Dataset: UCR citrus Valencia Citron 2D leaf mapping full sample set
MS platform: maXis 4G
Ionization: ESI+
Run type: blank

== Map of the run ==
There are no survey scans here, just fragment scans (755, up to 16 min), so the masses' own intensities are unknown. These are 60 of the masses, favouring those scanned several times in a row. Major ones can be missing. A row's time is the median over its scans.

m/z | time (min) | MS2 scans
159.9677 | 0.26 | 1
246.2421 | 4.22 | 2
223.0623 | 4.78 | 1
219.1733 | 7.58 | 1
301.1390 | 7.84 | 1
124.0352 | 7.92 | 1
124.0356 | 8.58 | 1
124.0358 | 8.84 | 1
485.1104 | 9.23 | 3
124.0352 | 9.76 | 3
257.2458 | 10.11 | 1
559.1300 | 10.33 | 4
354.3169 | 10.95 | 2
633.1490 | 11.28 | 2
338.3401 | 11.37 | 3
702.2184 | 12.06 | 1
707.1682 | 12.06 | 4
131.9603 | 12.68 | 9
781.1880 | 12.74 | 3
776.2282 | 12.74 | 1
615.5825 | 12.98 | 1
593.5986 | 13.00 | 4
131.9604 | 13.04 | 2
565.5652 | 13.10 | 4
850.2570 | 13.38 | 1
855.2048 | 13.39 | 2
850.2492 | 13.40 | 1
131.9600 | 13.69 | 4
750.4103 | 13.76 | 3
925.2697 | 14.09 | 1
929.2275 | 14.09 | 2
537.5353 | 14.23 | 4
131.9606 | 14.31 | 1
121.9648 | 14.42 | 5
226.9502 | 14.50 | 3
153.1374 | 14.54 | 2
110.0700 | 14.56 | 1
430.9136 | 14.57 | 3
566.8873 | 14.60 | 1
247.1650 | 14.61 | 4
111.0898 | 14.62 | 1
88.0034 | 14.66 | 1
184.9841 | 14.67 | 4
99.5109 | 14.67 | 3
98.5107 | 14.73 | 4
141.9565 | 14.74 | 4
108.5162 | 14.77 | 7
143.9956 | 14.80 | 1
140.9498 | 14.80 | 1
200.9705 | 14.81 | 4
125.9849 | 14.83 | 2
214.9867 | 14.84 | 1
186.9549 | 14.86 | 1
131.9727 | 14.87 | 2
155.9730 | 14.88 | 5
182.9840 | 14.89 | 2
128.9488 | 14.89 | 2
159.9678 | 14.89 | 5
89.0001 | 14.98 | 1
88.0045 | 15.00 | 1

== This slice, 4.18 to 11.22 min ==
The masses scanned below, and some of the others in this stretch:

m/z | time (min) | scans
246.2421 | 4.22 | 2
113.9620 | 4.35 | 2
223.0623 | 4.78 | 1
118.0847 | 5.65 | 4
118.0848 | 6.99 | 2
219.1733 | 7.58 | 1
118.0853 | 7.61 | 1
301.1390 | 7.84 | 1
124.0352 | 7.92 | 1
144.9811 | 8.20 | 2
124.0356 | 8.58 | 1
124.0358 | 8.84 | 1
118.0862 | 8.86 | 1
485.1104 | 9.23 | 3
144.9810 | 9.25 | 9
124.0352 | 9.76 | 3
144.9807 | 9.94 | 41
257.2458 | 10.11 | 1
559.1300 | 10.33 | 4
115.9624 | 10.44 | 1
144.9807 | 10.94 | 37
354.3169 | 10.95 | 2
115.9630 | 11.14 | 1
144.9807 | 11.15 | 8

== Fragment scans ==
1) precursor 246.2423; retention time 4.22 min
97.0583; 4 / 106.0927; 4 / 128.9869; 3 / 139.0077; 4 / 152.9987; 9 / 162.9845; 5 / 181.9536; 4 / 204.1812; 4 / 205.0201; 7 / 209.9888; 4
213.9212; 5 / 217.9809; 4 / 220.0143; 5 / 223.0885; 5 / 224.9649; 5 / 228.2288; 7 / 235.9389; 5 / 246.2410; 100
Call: Ion formula probably C14H32NO2+. This scan alone may not settle the call.

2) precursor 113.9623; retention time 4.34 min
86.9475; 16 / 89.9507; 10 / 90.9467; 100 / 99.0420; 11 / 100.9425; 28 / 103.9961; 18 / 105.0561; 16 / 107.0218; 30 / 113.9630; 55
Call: Likely inorganic or metal-containing ion. This scan alone may not settle the call. (p = 0.53)

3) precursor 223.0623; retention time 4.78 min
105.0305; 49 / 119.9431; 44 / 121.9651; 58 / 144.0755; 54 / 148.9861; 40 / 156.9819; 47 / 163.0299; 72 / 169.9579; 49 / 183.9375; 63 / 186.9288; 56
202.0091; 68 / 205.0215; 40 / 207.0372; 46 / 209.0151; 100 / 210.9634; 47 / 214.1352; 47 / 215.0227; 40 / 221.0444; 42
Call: Likely siloxane background ion. This scan alone may not settle the call. (p = 0.93)

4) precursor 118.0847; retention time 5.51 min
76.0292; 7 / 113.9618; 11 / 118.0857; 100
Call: Ion formula probably C5H12NO2+.

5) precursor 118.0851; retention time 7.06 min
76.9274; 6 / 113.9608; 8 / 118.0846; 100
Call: Ion formula probably C5H12NO2+. This scan alone may not settle the call.

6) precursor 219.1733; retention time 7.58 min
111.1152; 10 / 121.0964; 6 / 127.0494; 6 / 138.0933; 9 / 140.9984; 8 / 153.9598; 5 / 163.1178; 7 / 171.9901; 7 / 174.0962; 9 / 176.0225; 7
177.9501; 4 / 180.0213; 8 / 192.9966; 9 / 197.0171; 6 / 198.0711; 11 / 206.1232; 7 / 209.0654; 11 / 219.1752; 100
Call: Ion formula probably C15H23O+. This scan alone may not settle the call.

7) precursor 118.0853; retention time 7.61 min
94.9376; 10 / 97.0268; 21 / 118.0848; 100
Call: Ion formula probably C5H12NO2+. This scan alone may not settle the call.

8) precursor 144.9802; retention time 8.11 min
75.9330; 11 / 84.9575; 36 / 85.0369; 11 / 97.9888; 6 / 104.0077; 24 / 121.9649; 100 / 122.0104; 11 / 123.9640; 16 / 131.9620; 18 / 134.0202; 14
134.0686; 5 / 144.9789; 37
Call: Ion formula probably C2H7ClO3P+. This scan alone may not settle the call. Some main peaks are unassigned, so the spectrum may be mixed.

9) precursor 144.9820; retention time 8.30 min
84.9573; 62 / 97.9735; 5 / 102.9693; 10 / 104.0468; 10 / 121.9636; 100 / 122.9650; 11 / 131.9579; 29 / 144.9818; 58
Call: Likely inorganic or metal-containing ion. (p = 0.80)

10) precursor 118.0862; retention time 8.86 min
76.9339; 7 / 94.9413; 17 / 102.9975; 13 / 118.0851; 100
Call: Ion formula C5H12NO2+; adduct and structure open. This scan alone may not settle the call.

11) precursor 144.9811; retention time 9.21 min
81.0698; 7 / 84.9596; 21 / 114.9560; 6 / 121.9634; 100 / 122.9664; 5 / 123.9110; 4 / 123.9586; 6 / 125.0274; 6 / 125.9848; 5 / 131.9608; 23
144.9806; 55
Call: Likely inorganic or metal-containing ion. (p = 0.80)

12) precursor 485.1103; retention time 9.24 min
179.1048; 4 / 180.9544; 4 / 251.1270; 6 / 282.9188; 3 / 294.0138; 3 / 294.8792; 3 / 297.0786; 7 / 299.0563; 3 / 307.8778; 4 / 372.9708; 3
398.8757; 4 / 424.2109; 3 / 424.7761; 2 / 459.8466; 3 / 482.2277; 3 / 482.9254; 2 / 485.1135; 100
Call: Ion formula probably C23H21F3N2NaO3S+. This ion alone may not settle the call.

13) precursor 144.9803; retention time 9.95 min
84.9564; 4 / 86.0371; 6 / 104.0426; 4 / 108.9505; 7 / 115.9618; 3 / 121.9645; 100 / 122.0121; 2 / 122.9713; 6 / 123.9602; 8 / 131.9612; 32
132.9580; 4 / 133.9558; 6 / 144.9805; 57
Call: Likely inorganic or metal-containing ion. (p = 0.80)

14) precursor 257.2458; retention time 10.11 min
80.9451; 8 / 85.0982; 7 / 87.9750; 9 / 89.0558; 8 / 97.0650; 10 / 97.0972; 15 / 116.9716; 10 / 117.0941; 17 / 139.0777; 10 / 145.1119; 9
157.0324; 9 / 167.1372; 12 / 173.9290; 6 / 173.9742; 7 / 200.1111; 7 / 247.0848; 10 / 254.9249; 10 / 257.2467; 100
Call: Ion formula C16H33O2+; adduct and structure open. This scan alone may not settle the call.

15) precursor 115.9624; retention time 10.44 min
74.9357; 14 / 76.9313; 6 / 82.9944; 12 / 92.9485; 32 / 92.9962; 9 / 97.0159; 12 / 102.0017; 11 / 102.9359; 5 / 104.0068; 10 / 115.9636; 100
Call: Likely inorganic or metal-containing ion. This scan alone may not settle the call. (p = 0.65)

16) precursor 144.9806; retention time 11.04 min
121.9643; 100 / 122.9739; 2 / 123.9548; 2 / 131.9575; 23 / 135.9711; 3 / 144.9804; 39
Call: Ion formula probably C2H7ClO3P+. This scan alone may not settle the call. Some main peaks are unassigned, so the spectrum may be mixed.

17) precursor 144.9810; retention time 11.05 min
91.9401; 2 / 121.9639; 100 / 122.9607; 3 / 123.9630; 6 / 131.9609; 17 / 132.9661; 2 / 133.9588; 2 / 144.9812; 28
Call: Likely inorganic or metal-containing ion. (p = 0.80)

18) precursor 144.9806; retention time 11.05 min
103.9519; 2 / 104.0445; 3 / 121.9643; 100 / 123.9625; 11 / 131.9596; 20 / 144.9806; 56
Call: Likely inorganic or metal-containing ion. (p = 0.80)

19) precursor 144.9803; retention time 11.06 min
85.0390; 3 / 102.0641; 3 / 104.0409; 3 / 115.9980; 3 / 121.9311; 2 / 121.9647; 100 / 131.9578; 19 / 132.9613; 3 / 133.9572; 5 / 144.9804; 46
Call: Ion formula probably C2H7ClO3P+. This scan alone may not settle the call. Some main peaks are unassigned, so the spectrum may be mixed.

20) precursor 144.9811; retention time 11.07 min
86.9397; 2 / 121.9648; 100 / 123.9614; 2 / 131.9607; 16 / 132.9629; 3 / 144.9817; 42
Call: Likely inorganic or metal-containing ion. (p = 0.80)

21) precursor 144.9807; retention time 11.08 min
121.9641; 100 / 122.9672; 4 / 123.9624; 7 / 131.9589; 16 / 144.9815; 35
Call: Likely inorganic or metal-containing ion. (p = 0.80)

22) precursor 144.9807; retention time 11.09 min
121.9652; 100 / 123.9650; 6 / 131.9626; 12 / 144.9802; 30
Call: Likely inorganic or metal-containing ion. (p = 0.80)

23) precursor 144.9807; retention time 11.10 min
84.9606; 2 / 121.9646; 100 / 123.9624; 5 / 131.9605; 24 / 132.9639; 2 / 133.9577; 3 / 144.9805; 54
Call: Ion formula probably C2H7ClO3P+. This scan alone may not settle the call. Some main peaks are unassigned, so the spectrum may be mixed.

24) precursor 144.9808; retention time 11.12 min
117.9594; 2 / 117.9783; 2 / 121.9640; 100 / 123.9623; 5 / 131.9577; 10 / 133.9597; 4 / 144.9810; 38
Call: Ion formula probably C2H7ClO3P+. This scan alone may not settle the call. Some main peaks are unassigned, so the spectrum may be mixed.

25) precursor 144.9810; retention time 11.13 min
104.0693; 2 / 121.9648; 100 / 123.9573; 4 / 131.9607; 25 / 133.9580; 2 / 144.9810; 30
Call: Likely inorganic or metal-containing ion. (p = 0.80)

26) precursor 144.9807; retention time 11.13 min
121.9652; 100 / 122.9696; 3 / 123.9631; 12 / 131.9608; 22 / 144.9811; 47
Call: Likely inorganic or metal-containing ion. (p = 0.80)

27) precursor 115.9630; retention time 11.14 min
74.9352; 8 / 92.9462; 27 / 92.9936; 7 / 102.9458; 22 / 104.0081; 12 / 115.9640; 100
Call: Likely inorganic or metal-containing ion. This scan alone may not settle the call. (p = 0.69)

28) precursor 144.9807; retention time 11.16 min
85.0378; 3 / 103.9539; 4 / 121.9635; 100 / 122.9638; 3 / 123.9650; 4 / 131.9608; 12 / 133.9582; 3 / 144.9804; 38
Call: Likely inorganic or metal-containing ion. (p = 0.80)

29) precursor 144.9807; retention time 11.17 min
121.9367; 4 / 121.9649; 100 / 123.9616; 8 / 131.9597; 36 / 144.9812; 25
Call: Ion formula probably C2H7ClO3P+. This scan alone may not settle the call. Some main peaks are unassigned, so the spectrum may be mixed.

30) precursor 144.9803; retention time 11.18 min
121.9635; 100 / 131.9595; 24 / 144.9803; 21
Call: Ion formula probably C2H7ClO3P+. This scan alone may not settle the call. Some main peaks are unassigned, so the spectrum may be mixed.

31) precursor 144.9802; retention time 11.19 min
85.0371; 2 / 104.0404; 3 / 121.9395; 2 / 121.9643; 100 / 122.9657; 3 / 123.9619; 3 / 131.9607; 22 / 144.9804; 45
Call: Ion formula probably C2H7ClO3P+. This scan alone may not settle the call. Some main peaks are unassigned, so the spectrum may be mixed.

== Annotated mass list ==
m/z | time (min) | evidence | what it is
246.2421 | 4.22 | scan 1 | tentatively C14H32NO2+
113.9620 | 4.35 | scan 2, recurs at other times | probably an inorganic or metal-containing ion (perhaps background, or a peak's tail)
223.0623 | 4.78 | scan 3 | probably a siloxane background ion
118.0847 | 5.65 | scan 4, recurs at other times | tentatively C5H12NO2+ (perhaps background, or a peak's tail)
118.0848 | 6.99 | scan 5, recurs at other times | tentatively C5H12NO2+ (perhaps background, or a peak's tail)
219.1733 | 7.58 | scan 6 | tentatively C15H23O+
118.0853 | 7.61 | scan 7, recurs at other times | tentatively C5H12NO2+ (perhaps background, or a peak's tail)
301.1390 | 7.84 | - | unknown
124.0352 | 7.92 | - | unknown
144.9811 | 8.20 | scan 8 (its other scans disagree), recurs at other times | tentatively C2H7ClO3P+ (the spectrum may be mixed) (perhaps background, or a peak's tail)
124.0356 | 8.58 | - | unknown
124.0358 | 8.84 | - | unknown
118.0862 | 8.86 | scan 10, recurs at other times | probably C5H12NO2+ (perhaps background, or a peak's tail)
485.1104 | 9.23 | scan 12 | tentatively C23H21F3N2NaO3S+
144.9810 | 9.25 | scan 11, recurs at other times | probably an inorganic or metal-containing ion (perhaps background, or a peak's tail)
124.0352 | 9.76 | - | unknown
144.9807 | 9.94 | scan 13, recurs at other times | probably an inorganic or metal-containing ion (perhaps background, or a peak's tail)
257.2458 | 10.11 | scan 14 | probably C16H33O2+
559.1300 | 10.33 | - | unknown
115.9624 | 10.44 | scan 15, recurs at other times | probably an inorganic or metal-containing ion (perhaps background, or a peak's tail)
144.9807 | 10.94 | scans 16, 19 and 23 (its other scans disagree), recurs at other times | tentatively C2H7ClO3P+ (the spectrum may be mixed) (perhaps background, or a peak's tail)
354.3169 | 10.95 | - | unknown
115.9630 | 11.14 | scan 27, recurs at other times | probably an inorganic or metal-containing ion (perhaps background, or a peak's tail)
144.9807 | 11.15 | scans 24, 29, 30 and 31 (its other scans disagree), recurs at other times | tentatively C2H7ClO3P+ (the spectrum may be mixed) (perhaps background, or a peak's tail)